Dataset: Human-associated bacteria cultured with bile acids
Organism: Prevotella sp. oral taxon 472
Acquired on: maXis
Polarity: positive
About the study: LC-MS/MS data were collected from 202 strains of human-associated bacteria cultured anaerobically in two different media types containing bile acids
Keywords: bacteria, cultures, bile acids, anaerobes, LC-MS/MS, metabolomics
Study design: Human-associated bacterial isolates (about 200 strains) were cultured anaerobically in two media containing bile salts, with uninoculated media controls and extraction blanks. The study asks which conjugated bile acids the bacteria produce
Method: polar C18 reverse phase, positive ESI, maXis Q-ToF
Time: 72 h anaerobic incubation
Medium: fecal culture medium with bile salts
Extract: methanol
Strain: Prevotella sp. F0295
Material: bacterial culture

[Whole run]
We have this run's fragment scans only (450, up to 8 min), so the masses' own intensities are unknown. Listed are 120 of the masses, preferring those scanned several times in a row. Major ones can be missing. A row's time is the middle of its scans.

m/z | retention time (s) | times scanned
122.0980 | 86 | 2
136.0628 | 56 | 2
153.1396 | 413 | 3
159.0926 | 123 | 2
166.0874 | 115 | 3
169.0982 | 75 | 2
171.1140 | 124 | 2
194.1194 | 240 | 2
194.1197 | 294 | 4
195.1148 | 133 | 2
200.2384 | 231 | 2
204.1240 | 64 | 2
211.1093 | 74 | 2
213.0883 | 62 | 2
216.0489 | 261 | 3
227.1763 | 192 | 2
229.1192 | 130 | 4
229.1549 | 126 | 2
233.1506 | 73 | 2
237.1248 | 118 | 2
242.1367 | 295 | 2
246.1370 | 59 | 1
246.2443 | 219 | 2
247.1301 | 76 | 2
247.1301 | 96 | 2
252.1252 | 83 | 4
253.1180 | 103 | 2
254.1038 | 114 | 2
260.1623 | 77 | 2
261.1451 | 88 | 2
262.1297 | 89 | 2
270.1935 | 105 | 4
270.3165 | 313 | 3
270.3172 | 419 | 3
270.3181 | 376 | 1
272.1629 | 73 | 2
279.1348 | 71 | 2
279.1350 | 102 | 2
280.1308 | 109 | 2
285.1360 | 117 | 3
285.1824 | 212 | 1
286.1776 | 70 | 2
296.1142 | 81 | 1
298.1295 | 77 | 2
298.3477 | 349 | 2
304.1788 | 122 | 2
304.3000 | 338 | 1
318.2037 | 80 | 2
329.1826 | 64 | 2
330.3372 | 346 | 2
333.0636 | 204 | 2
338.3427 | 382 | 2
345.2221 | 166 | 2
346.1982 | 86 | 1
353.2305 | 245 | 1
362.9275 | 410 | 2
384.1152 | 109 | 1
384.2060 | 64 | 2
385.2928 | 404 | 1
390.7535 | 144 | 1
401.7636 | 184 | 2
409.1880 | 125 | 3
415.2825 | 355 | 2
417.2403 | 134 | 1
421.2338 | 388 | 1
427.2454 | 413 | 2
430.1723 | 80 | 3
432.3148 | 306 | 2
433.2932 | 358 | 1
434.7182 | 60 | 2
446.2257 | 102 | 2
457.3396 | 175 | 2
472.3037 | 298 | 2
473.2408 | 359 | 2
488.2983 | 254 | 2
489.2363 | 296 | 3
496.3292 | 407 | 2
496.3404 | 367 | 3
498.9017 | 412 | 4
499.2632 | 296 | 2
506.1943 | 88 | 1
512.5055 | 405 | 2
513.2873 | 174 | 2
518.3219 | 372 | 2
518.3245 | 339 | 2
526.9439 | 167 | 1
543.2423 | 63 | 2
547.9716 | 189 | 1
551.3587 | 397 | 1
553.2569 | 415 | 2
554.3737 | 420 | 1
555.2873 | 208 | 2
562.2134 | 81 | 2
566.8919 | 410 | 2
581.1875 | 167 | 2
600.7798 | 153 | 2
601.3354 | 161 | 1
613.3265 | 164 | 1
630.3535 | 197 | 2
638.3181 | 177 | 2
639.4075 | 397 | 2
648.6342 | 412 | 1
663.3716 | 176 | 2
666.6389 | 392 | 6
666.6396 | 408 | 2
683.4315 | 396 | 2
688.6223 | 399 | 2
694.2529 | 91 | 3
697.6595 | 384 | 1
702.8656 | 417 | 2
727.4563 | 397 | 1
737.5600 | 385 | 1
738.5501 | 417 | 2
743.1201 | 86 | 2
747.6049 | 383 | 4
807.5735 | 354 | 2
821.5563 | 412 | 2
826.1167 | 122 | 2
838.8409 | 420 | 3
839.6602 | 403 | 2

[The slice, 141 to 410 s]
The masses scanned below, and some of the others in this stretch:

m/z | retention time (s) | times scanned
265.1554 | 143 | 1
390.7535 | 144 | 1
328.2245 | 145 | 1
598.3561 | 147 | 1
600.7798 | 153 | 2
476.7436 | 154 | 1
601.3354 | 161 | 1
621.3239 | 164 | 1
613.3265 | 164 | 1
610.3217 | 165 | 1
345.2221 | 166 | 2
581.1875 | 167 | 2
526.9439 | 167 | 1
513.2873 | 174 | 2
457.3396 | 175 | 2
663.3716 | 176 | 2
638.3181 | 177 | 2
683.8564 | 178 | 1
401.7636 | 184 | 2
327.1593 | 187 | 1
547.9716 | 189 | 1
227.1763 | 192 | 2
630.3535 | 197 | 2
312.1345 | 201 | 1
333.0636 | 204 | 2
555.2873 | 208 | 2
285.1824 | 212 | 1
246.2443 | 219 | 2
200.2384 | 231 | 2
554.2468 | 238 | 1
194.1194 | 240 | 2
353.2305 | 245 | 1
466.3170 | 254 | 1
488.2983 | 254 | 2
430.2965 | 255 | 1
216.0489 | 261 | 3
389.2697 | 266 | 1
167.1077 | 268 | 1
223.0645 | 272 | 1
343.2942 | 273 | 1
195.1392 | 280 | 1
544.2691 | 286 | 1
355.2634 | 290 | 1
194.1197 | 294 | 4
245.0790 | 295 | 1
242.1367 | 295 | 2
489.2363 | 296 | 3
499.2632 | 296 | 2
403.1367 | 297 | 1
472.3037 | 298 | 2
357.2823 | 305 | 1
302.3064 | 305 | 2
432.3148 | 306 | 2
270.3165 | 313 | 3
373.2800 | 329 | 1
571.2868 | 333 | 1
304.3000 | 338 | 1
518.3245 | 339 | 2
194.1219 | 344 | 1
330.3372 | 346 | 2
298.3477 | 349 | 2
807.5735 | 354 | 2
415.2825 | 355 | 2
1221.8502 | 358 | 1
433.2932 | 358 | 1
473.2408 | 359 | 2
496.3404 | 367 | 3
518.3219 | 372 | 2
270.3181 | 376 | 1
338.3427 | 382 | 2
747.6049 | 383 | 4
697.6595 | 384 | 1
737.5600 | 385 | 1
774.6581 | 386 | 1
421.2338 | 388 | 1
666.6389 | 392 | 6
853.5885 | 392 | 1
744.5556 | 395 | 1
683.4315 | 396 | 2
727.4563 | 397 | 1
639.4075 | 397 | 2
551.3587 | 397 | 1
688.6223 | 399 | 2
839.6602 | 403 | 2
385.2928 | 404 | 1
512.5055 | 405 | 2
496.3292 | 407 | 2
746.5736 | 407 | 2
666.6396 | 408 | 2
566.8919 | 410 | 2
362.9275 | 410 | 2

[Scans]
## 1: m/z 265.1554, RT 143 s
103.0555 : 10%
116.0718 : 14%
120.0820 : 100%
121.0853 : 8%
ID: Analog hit: Phenylalanylisoleucine | CCC(C)C(NC(=O)C(N)Cc1ccccc1)C(=O)O | [M+H]+ | delta -14.0157 | -CH2. Likely C14H20N2O3, observed as [M+H]+. Reads as one CH2 fewer (demethylated form or lower homolog).
Peak assignments: 103.0555 C8H7+; 116.0718 C5H10NO2+; 120.0820 C8H10N+

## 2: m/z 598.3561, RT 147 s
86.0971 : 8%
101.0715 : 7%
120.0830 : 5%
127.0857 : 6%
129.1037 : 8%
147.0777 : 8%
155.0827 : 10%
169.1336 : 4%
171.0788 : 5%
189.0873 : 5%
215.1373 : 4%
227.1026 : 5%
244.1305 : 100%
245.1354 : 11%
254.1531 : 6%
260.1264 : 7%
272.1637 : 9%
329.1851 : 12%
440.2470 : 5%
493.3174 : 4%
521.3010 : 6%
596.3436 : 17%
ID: Ion formula probably C27H48N7O8+. Another ion of the same compound would help confirm this. Confidence 0.53.
Peak assignments: 86.0971 C5H12N+; 101.0715 C4H9N2O+; 120.0830 C8H10N+; 129.1037 C6H13N2O+; 147.0777 C5H11N2O3+; 155.0827 C7H11N2O2+; 169.1336 C9H17N2O+; 171.0788 C7H11N2O3+; 189.0873 C7H13N2O4+; 493.3174 C24H41N6O5+; 521.3010 C26H41N4O7+ (CH7N3O lost)

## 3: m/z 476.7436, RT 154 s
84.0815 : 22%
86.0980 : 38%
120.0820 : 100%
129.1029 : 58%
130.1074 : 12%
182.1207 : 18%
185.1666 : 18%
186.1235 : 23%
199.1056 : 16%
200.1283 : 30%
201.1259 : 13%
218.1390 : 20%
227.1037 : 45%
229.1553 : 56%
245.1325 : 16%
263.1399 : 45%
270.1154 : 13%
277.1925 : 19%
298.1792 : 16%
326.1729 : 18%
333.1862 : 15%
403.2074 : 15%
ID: Low-mass fragments fit 120.0820 C8H10N+, 86.0980 C5H12N+, 84.0815 C5H10N+. Often a marker: 120.0820 (phenylalanine immonium), 86.0980 (leucine or isoleucine immonium), 84.0815 (lysine or pipecolate immonium); isomers are possible. No confident formula. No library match.

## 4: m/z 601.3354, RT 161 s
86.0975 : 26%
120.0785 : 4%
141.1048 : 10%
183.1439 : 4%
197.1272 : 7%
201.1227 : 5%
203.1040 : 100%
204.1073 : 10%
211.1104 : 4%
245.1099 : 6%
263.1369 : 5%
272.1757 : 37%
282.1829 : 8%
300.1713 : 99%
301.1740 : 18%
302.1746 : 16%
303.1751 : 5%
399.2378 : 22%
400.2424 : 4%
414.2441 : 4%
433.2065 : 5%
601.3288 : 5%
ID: Ion C30H45N6O7+, likely [M+H]+ of C30H44N6O7; structure open. Confidence 0.94.
Peak assignments: 86.0975 C5H12N+; 120.0785 C3H10N3O2+; 197.1272 C5H17N4O4+; 211.1104 C10H15N2O3+; 263.1369 C9H19N4O5+; 282.1829 C14H24N3O3+
Candidates for C30H44N6O7 [M+H]+, with the chance of each: CC(C)CC(N)C(=O)NC(Cc1c[nH]c2ccccc12)C(=O)NC(C(=O)N1CCCC1C(=O)NC(CO)C(=O)O)C(C)C (in silico), p=0.15; CCC(C)C(N)C(=O)NC(Cc1c[nH]c2ccccc12)C(=O)NC(C(=O)N1CCCC1C(=O)NC(CO)C(=O)O)C(C)C (in silico), p=0.05; not listed, p=0.80

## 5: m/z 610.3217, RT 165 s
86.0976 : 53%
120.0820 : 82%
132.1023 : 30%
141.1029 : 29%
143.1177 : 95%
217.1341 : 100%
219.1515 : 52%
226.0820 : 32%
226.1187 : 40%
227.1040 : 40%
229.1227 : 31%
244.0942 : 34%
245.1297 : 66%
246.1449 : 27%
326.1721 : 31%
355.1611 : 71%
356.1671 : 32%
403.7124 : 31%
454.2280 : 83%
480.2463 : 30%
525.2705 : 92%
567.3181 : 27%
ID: Ion formula C32H44N5O7+; adduct and structure open. Another ion of the same compound would help confirm this. Confidence 0.90.
Peak assignments: 86.0976 C5H12N+; 120.0820 C8H10N+; 132.1023 C6H14NO2+; 141.1029 C7H13N2O+; 143.1177 C7H15N2O+; 217.1341 C13H17N2O+; 219.1515 C13H19N2O+; 226.0820 C9H12N3O4+; 226.1187 C10H16N3O3+; 227.1040 C10H15N2O4+; 229.1227 C15H17O2+; 244.0942 C9H14N3O5+; 245.1297 C14H17N2O2+; 246.1449 C10H20N3O4+; 355.1611 C15H23N4O6+; 525.2705 C28H37N4O6+ (C4H7NO lost); 567.3181 C31H43N4O6+ (HNCO lost)

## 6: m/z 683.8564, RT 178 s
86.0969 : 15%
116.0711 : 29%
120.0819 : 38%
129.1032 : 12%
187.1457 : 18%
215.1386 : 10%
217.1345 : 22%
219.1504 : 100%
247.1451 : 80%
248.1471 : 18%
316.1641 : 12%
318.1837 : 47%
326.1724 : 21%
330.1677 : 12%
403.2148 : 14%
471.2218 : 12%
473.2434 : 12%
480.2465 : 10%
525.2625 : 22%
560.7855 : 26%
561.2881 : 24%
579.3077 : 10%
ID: Low-mass fragments fit 120.0819 C8H10N+, 116.0711 C5H10NO2+, 86.0969 C5H12N+. Often a marker: 120.0819 (phenylalanine immonium); isomers are possible. No confident formula. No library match.

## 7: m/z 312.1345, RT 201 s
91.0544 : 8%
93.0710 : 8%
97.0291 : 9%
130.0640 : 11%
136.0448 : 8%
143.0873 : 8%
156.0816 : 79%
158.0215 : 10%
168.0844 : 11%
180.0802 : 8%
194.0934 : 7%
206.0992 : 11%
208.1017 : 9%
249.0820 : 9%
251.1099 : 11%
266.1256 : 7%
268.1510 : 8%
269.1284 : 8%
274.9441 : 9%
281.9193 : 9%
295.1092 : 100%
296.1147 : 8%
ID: Ion C17H18N3O3+, likely [M+H]+ of C17H17N3O3; structure open. Confidence 0.73.
Peak assignments: 91.0544 C7H7+; 93.0710 C7H9+; 97.0291 C5H5O2+; 143.0873 C11H11+; 156.0816 C11H10N+; 180.0802 C13H10N+; 194.0934 C9H12N3O2+; 206.0992 C15H12N+; 269.1284 C16H17N2O2+ (HNCO lost); 295.1092 C17H15N2O3+ (NH3 lost)

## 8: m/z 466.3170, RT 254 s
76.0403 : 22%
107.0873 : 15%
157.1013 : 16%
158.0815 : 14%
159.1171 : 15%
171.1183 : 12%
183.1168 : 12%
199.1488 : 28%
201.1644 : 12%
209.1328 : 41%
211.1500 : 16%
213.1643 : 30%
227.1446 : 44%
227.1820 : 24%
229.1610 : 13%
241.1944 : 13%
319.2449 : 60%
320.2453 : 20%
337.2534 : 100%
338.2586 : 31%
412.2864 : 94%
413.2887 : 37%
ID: [M+H]+ of C26H43NO6. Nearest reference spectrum glycocholic acid, CC(CCC(O)=NCC(=O)O)C1CCC2C3C(O)CC4CC(O)CCC4(C)C3CC(O)C12C; the fit is partial, so an isomer is as likely.
Peak assignments: 107.0873 C8H11+; 157.1013 C12H13+; 158.0815 C7H12NO3+; 159.1171 C12H15+; 171.1183 C13H15+; 183.1168 C14H15+; 199.1488 C15H19+; 201.1644 C15H21+; 209.1328 C16H17+; 211.1500 C16H19+; 213.1643 C16H21+; 227.1446 C16H19O+; 227.1820 C17H23+; 229.1610 C16H21O+; 241.1944 C18H25+; 319.2449 C24H31+; 337.2534 C24H33O+; 412.2864 C26H38NO3+ (3 H2O lost)

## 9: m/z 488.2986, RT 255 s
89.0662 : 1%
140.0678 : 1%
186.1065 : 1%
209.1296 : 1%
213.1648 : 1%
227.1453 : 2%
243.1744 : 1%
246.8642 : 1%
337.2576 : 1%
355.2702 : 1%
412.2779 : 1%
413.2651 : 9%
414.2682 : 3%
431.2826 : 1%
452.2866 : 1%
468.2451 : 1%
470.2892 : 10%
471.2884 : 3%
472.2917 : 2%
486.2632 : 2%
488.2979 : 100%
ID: Comes out with scan 8, and together they fit one molecule, C26H43NO6, as [M+H]+ there and [M+Na]+ here. Likely glycocholic acid, CC(CCC(=O)NCC(=O)O)C1CCC2C3C(O)CC4CC(O)CCC4(C)C3CC(O)C12C or a close isomer (C26H43NO6, [M+Na]+). Confidence 0.77. Likely class: Steroids and steroid derivatives.
Peak assignments: 140.0678 C5H11NNaO2+; 213.1648 C16H21+; 227.1453 C16H19O+; 413.2651 C24H38NaO4+ (C2H5NO2 lost); 470.2892 C26H41NNaO5+ (H2O lost); 488.2979 C26H43NNaO6+ precursor
Candidates for C26H43NO6 [M+Na]+, with the chance of each: glycocholic acid, CC(CCC(=O)NCC(=O)O)C1CCC2C3C(O)CC4CC(O)CCC4(C)C3CC(O)C12C, p=0.37; CC(CCC(=O)NCC(=O)O)C1CCC2C3CC(O)C4CC(O)CCC4(C)C3CC(O)C12C, p=0.11; CC(CCC(=O)NCC(=O)O)C1CCC2C3(O)CCC4CC(O)CCC4(C)C3CC(O)C12C, p=0.05; not listed, p=0.47

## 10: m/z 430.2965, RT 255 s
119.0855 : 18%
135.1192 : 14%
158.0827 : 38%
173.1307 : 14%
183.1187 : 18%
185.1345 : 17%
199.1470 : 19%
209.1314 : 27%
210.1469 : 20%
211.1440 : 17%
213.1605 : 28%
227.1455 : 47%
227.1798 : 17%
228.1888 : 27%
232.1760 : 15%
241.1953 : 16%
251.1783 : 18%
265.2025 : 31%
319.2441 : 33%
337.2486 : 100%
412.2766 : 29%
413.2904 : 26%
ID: Comes out with scan 8, and the two masses fit one molecule, C26H43NO6, as [M+H]+ there and [M+H-2H2O]+ here. So this ion is probably C26H40NO4+.

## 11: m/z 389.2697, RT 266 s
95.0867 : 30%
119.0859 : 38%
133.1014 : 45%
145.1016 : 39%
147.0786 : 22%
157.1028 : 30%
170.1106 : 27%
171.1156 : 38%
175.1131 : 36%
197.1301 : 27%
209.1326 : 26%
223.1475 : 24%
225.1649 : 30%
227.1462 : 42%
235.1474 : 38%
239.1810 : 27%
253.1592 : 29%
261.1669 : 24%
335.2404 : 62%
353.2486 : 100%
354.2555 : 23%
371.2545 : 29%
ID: Ion C24H37O4+, likely [M+H]+ of C24H36O4; structure open. Confidence 0.71.
Peak assignments: 95.0867 C7H11+; 119.0859 C9H11+; 133.1014 C10H13+; 145.1016 C11H13+; 157.1028 C12H13+; 175.1131 C12H15O+; 209.1326 C16H17+; 225.1649 C17H21+; 227.1462 C16H19O+; 239.1810 C18H23+; 335.2404 C24H31O+ (3 H2O lost); 353.2486 C24H33O2+ (2 H2O lost)
Candidates for C24H36O4 [M+H]+, with the chance of each: 3,12-Diketocholanic acid, CC(CCC(=O)O)C1CCC2C3CCC4CC(=O)CCC4(C)C3CC(=O)C12C, p=0.07; 3beta-Hydroxy-7-oxochol-5-en-24-oic Acid, CC(CCC(=O)O)C1CCC2C3C(=O)C=C4CC(O)CCC4(C)C3CCC12C, p=0.04; not listed, p=0.89

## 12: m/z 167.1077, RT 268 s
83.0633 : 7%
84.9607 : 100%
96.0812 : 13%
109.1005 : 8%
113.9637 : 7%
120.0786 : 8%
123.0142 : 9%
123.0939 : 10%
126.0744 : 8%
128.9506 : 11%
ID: Ion formula probably C10H15O2+. A better scan would help confirm this. Some main peaks are unassigned, so the spectrum may be mixed.

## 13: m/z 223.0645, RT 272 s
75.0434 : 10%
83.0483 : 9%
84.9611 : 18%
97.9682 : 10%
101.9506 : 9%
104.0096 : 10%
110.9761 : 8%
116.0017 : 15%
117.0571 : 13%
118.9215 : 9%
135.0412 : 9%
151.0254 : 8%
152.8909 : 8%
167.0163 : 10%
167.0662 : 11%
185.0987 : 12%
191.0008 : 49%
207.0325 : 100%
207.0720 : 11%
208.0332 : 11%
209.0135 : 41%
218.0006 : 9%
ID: Ion formula probably C9H19S3+. A better scan would help confirm this. Some main peaks are unassigned, so the spectrum may be mixed.

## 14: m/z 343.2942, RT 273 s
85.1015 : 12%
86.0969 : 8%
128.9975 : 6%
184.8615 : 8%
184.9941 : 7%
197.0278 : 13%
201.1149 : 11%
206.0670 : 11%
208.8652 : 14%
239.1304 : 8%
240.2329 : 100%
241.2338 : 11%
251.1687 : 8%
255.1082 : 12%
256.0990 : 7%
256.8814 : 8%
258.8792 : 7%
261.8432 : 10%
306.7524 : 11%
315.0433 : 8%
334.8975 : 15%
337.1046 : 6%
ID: Ion formula probably C19H39N2O3+. Confidence 0.88. Likely class: Carboxylic acids and derivatives.
Peak assignments: 85.1015 C6H13+; 86.0969 C5H12N+; 240.2329 C15H30NO+

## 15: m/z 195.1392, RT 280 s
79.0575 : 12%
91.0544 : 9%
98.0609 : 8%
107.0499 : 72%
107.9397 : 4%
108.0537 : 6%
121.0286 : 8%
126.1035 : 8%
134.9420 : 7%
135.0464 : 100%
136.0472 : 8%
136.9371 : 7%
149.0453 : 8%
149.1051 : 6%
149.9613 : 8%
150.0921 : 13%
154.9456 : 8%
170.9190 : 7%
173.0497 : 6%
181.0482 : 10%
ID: Ion formula probably C12H19O2+. A better scan would help confirm this. Some main peaks are unassigned, so the spectrum may be mixed.

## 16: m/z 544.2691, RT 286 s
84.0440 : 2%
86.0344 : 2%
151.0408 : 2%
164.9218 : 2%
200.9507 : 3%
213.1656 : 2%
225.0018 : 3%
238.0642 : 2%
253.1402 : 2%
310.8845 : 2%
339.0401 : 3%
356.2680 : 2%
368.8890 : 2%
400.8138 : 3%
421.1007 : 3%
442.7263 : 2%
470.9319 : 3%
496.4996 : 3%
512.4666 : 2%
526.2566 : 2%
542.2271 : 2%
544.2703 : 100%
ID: Ion formula probably C31H39NNaO6+. A better scan would help confirm this.

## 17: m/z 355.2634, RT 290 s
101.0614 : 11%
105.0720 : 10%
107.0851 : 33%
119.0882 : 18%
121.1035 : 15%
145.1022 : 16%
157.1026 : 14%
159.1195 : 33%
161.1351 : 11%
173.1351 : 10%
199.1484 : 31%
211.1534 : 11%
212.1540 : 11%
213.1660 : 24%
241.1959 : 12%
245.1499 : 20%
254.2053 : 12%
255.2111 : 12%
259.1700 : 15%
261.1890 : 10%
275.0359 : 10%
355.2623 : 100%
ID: Ion C24H35O2+, likely [M+H-2H2O]+ of C24H38O4; structure open. Confidence 0.85.
Peak assignments: 101.0614 C5H9O2+; 105.0720 C8H9+; 107.0851 C8H11+; 145.1022 C11H13+; 157.1026 C12H13+; 173.1351 C13H17+; 199.1484 C15H19+; 213.1660 C16H21+; 241.1959 C18H25+; 255.2111 C19H27+; 259.1700 C17H23O2+ (C7H12 lost); 261.1890 C17H25O2+ (C7H10 lost); 355.2623 C24H35O2+ precursor

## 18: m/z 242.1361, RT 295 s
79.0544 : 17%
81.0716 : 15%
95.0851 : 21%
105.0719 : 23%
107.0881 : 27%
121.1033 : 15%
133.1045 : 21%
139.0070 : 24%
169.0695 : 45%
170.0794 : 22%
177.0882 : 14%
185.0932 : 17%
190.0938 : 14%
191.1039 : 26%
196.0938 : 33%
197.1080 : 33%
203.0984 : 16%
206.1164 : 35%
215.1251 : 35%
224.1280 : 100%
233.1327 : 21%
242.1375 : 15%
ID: Losses from the precursor: H2O to 224.1280, HCN to 215.1251, 2 H2O to 206.1164, C2H6O to 196.0938. Low-mass fragments fit 121.1033 C9H13+, 81.0716 C6H9+. No confident formula. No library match.

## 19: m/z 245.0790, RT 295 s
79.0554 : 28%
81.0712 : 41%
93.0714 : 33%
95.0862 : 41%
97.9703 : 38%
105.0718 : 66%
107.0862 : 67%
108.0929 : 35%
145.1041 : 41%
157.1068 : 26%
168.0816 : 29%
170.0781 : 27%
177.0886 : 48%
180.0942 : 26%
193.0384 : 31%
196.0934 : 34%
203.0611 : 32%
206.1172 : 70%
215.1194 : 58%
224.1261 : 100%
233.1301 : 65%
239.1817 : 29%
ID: Ion formula probably C12H14NaO4+. A better scan would help confirm this. Some main peaks are unassigned, so the spectrum may be mixed.

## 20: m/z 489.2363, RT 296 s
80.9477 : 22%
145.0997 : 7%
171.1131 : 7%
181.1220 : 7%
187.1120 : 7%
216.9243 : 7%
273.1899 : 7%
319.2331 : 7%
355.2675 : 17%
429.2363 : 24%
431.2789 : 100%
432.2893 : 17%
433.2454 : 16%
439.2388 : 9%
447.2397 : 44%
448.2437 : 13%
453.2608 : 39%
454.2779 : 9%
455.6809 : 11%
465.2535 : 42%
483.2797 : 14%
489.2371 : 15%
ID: Losses from the precursor: HCl to 453.2608. No confident formula. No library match.

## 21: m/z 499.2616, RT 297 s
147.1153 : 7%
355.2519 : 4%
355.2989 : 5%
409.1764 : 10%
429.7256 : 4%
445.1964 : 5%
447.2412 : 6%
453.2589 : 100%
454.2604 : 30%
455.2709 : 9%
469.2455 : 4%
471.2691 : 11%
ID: Losses from the precursor: CO to 471.2691, CH2O2 to 453.2589. No confident formula. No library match.

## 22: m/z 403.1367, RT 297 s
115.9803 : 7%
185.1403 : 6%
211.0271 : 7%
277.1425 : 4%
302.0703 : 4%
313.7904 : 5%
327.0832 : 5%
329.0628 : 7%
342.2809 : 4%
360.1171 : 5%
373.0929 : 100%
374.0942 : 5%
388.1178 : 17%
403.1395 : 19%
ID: Ion C21H23O8+, likely [M+H]+ of C21H22O8; structure open. A better scan would help confirm this. Confidence 0.84.
Peak assignments: 373.0929 C19H17O8+ (C2H6 lost); 403.1395 C21H23O8+ precursor
Candidates for C21H22O8 [M+H]+, with the chance of each: Hexamethylquercetagetin, COc1ccc(-c2oc3cc(OC)c(OC)c(OC)c3c(=O)c2OC)cc1OC, p=0.10; COc1ccc(OC)c(-c2cc(=O)c3c(OC)c(OC)c(OC)c(OC)c3o2)c1, p=0.05; Nobiletin, COc1ccc(-c2cc(=O)c3c(OC)c(OC)c(OC)c(OC)c3o2)cc1OC, p=0.05; not listed, p=0.80

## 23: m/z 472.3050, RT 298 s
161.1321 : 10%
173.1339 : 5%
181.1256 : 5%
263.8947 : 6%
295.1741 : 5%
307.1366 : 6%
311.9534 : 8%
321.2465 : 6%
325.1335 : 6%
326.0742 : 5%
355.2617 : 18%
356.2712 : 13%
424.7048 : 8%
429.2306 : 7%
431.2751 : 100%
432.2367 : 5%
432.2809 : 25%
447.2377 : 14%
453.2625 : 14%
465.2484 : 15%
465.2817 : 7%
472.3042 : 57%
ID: Likely glycodeoxycholic acid, CC(CCC(=O)NCC(=O)O)C1CCC2C3CCC4CC(O)CCC4(C)C3CC(O)C12C or a close isomer (C26H43NO5, [M+Na]+). A better scan would help confirm this. Confidence 0.82.
Peak assignments: 173.1339 C13H17+; 355.2617 C22H36NaO2+; 431.2751 C24H40NaO5+ (C2H3N lost); 472.3042 C26H43NNaO5+ precursor
Candidates for C26H43NO5 [M+Na]+, with the chance of each: glycodeoxycholic acid, CC(CCC(=O)NCC(=O)O)C1CCC2C3CCC4CC(O)CCC4(C)C3CC(O)C12C, p=0.31; Glycohyodeoxycholic acid, CC(CCC(=O)NCC(=O)O)C1CCC2C3CC(O)C4CC(O)CCC4(C)C3CCC12C, p=0.05; CC(CCC(=O)O)C1CCC2C3CCC4CC(OC(=O)CN)CCC4(C)C3CC(O)C12C, p=0.04; not listed, p=0.60

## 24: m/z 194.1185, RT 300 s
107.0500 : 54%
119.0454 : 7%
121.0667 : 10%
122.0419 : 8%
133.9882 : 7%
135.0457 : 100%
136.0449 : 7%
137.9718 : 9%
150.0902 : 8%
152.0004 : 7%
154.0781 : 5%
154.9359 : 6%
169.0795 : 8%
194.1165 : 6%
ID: Ion formula C11H16NO2+; adduct and structure open. A better scan would help confirm this. Confidence 0.98.
Peak assignments: 107.0500 C7H7O+ (C4H9NO lost); 121.0667 C8H9O+ (C3H7NO lost); 135.0457 C8H7O2+ (C3H9N lost); 194.1165 C11H16NO2+ precursor
Candidates, with the chance of each: (4-carboxyphenyl)methyl-trimethylazanium, C[N+](C)(C)Cc1ccc(C(=O)O)cc1 as [M]+, p=0.13; 2-phenyl-2-(trimethylazaniumyl)acetate, C[N+](C)(C)C(C(=O)[O-])c1ccccc1 as [M+H]+, p=0.03; C[N+](C)(C)CC(=O)c1ccc(O)cc1 as [M]+ (in silico), p=0.03; not listed, p=0.81

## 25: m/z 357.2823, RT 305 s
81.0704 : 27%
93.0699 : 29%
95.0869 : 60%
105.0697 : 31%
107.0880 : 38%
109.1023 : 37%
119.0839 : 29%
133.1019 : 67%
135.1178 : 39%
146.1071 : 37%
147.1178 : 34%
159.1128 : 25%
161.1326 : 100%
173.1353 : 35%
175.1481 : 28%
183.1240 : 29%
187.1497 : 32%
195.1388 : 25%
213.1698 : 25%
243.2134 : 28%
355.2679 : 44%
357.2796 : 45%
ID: Ion formula probably C24H37O2+. Confidence 0.72.
Peak assignments: 81.0704 C6H9+; 93.0699 C7H9+; 95.0869 C7H11+; 105.0697 C8H9+; 109.1023 C8H13+; 133.1019 C10H13+; 135.1178 C10H15+; 147.1178 C11H15+; 161.1326 C12H17+; 175.1481 C13H19+; 187.1497 C14H19+; 195.1388 C12H19O2+; 243.2134 C18H27+; 357.2796 C24H37O2+ precursor

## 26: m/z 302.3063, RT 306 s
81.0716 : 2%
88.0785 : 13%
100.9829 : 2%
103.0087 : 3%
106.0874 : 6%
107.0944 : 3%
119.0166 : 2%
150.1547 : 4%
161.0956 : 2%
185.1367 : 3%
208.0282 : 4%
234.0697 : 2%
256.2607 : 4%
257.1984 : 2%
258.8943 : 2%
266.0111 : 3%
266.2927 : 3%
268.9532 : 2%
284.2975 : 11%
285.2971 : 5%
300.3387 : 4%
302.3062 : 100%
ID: Ion formula probably C18H40NO2+.

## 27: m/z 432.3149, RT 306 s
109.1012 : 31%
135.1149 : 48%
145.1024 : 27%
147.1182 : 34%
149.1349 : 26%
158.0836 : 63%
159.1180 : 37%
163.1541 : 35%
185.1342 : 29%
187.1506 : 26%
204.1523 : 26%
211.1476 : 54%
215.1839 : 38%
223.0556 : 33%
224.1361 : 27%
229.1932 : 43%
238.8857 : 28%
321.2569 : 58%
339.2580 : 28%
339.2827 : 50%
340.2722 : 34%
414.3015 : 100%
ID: Ion formula probably C26H42NO4+. Confidence 0.86.
Peak assignments: 109.1012 C8H13+; 145.1024 C11H13+; 147.1182 C11H15+; 149.1349 C11H17+; 158.0836 C7H12NO3+; 159.1180 C12H15+; 185.1342 C14H17+; 187.1506 C14H19+; 211.1476 C16H19+; 321.2569 C24H33+; 414.3015 C26H40NO3+ (H2O lost)

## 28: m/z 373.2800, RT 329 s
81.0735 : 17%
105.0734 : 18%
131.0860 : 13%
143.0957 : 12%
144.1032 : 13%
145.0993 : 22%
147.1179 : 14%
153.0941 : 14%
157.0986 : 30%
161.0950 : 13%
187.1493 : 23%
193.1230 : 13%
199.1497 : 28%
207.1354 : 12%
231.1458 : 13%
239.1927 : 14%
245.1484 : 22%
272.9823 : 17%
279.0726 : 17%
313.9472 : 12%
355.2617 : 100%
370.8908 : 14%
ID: Low-mass fragments fit 147.1179 C11H15+. No confident formula. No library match.

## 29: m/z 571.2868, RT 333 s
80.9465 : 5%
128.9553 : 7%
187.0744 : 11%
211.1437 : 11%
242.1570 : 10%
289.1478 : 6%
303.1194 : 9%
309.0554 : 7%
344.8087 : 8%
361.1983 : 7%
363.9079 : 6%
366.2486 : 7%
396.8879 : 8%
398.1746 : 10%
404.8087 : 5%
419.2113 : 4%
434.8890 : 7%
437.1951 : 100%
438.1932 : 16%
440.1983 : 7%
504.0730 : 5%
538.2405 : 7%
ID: Ion formula probably C32H43O9+. A better scan would help confirm this. Confidence 0.71.
Peak assignments: 289.1478 C17H21O4+; 303.1194 C24H15+; 419.2113 C23H31O7+; 437.1951 C26H29O6+

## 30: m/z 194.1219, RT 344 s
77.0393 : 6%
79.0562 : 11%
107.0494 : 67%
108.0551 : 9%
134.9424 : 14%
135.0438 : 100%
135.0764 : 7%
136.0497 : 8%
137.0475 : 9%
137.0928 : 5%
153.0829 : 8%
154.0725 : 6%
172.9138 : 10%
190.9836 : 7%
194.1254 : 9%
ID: No confident formula. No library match.

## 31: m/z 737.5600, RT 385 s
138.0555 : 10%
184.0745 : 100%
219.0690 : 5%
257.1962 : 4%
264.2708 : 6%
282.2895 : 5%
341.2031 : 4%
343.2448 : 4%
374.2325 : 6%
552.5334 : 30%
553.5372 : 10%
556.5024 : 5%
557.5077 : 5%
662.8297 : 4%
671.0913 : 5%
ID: Tentatively the lipid SM 37:5;O2 (C42H77N2O6P, [M+H]+). Confidence 0.58.
Peak assignments: 138.0555 C7H8NO2+; 184.0745 C5H15NO4P+; 264.2708 C18H34N+

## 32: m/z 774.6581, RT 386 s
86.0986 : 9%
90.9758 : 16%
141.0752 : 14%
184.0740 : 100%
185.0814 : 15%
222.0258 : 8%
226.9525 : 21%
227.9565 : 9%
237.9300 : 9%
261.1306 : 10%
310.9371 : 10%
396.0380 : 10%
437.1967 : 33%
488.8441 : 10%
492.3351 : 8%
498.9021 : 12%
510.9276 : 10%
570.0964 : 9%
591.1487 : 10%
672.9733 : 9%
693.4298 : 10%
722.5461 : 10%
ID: Ion formula C44H90N2O6P+; adduct and structure open. What was isolated is the M+1 isotope of that ion.

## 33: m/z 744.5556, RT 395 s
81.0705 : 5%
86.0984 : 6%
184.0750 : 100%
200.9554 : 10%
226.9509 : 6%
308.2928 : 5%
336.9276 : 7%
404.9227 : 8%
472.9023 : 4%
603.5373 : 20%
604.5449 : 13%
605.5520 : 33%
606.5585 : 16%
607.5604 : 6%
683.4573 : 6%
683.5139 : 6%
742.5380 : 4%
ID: Ion formula C41H79NO8P+; adduct and structure open. Confidence 0.97.
Peak assignments: 81.0705 C6H9+; 86.0984 C5H12N+; 603.5373 C39H71O4+; 604.5449 C35H75NO4P+; 605.5520 C39H73O4+

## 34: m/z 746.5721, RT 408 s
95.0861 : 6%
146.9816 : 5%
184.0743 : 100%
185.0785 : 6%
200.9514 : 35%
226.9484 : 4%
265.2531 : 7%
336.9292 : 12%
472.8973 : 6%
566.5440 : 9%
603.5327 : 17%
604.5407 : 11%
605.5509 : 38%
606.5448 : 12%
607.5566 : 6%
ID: Ion formula C41H81NO8P+; adduct and structure open. Confidence 0.98.
Peak assignments: 95.0861 C7H11+; 184.0743 C5H15NO4P+; 265.2531 C18H33O+; 604.5407 C35H75NO4P+; 605.5509 C39H73O4+

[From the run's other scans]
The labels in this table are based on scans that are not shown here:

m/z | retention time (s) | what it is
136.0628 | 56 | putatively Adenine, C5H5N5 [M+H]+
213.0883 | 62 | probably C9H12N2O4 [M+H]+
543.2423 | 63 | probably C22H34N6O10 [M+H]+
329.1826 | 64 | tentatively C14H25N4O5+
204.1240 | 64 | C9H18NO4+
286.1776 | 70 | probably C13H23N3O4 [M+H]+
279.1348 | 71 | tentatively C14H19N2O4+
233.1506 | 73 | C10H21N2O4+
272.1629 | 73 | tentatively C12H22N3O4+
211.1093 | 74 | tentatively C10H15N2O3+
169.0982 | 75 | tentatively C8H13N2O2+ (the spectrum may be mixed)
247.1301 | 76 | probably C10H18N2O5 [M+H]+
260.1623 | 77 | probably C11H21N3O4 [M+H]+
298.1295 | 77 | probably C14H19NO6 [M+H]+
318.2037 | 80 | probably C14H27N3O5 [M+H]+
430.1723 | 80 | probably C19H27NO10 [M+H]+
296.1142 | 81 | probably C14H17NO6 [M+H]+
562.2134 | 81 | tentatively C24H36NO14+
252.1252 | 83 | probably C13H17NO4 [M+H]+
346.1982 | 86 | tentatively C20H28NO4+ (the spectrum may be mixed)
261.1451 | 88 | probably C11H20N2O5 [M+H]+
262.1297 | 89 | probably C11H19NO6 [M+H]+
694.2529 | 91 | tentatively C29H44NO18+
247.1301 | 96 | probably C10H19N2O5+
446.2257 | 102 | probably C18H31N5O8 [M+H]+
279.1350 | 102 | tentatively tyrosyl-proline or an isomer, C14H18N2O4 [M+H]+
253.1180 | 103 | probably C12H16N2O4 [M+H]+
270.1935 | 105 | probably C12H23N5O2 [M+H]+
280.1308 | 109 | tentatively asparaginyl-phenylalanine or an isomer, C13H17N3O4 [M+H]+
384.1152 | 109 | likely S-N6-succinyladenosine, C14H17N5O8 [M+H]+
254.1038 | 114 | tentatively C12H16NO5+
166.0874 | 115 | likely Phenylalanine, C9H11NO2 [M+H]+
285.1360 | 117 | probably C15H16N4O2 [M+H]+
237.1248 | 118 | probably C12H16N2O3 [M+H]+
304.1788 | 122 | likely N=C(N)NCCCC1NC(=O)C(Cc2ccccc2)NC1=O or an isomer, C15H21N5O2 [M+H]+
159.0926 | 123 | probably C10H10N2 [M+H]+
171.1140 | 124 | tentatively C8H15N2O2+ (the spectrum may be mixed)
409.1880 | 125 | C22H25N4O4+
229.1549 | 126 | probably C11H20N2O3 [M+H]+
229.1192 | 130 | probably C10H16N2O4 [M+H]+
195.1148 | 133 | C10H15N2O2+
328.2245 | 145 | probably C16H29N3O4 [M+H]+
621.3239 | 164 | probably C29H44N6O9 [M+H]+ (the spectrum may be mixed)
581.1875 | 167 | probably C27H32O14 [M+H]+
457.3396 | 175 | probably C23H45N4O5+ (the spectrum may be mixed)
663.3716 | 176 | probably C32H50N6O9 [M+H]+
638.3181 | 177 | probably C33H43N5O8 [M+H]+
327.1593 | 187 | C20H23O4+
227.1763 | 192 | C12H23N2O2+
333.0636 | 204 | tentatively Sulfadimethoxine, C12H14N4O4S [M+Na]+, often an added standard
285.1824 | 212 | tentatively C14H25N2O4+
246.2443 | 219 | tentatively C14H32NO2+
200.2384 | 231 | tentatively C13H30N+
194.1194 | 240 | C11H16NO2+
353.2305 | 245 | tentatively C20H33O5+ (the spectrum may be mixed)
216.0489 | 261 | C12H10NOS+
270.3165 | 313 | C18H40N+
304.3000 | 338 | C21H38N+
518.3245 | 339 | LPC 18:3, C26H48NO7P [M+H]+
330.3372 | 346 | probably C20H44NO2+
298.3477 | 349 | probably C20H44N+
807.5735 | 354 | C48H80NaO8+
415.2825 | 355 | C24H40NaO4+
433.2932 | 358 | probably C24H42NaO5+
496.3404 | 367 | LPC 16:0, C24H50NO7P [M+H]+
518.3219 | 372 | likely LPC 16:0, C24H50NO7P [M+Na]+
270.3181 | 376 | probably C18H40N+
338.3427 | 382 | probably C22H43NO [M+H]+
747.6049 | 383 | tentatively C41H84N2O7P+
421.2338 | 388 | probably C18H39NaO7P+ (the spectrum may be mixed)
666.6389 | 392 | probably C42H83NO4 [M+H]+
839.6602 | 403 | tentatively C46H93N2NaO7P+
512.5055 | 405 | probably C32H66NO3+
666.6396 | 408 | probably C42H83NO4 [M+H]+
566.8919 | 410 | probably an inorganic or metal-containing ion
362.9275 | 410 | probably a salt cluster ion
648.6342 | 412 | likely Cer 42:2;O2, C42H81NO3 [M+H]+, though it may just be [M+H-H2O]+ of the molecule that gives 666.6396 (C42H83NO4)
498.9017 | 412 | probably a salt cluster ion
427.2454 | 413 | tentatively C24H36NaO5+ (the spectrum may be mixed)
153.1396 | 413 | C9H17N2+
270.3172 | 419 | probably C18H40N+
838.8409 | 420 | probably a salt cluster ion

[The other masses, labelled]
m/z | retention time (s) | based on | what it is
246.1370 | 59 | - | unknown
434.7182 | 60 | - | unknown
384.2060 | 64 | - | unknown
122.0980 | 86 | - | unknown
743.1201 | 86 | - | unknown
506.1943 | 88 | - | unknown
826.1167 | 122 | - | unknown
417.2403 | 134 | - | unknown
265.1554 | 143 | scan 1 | probably C14H20N2O3 [M+H]+
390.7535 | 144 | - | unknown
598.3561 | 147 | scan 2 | tentatively C27H48N7O8+
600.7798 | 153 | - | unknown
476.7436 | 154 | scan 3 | unknown
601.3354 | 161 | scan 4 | probably C30H44N6O7 [M+H]+
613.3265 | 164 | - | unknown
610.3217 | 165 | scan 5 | probably C32H44N5O7+
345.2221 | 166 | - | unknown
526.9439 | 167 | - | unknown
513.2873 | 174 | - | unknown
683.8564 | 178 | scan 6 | unknown
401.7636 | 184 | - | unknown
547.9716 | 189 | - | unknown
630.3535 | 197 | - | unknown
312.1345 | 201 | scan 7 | probably C17H17N3O3 [M+H]+
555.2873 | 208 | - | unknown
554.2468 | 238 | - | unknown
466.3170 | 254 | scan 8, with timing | probably [M+H]+ of the molecule that gives 488.2983 (likely glycocholic acid or an isomer)
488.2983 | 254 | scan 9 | likely glycocholic acid or an isomer, C26H43NO6 [M+Na]+
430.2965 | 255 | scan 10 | probably C26H40NO4+
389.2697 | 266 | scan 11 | probably C24H36O4 [M+H]+
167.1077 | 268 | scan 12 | tentatively C10H15O2+ (the spectrum may be mixed)
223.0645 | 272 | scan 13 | tentatively C9H19S3+ (the spectrum may be mixed)
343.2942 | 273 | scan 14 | tentatively C19H39N2O3+
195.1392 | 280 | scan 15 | tentatively C12H19O2+ (the spectrum may be mixed)
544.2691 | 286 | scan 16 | tentatively C31H39NNaO6+
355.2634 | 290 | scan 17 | probably C24H38O4 [M+H-2H2O]+
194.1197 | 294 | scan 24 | probably C11H16NO2+
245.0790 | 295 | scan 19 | tentatively C12H14NaO4+ (the spectrum may be mixed)
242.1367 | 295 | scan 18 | unknown
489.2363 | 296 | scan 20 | unknown
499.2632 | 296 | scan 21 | unknown
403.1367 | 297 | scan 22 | probably C21H22O8 [M+H]+
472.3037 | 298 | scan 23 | likely glycodeoxycholic acid or an isomer, C26H43NO5 [M+Na]+
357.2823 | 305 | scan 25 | tentatively C24H37O2+
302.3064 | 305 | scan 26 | tentatively C18H40NO2+
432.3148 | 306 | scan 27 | tentatively C26H42NO4+
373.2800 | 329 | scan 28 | unknown
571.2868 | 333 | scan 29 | tentatively C32H43O9+
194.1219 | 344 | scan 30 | unknown
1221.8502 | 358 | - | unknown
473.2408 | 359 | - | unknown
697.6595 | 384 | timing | probably [2M+Na]+ of the molecule that gives 338.3427 (C22H43NO)
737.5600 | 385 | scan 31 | tentatively SM 37:5;O2, C42H77N2O6P [M+H]+
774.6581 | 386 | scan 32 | perhaps an isotope peak of C44H90N2O6P+
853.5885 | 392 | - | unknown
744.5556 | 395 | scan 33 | C41H79NO8P+
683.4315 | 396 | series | probably an ethoxylated polymer, one of a series 44.026 Da apart in neutral mass
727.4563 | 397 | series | probably an ethoxylated polymer, one of a series 44.026 Da apart in neutral mass
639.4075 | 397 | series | probably an ethoxylated polymer, one of a series 44.026 Da apart in neutral mass
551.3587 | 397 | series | probably an ethoxylated polymer, one of a series 44.026 Da apart in neutral mass
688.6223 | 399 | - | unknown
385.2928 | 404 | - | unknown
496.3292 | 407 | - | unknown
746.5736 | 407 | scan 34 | C41H81NO8P+
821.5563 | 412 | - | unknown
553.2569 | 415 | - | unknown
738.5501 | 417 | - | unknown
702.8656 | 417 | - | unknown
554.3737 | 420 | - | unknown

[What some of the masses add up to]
- At 254 s, 2 masses probably come from one molecule, likely glycocholic acid or an isomer (C26H43NO6): 488.2983 [M+Na]+ and 466.3170 [M+H]+.
- At 382 s, 2 masses probably come from one molecule, C22H43NO: 338.3427 [M+H]+ and 697.6595 [2M+Na]+.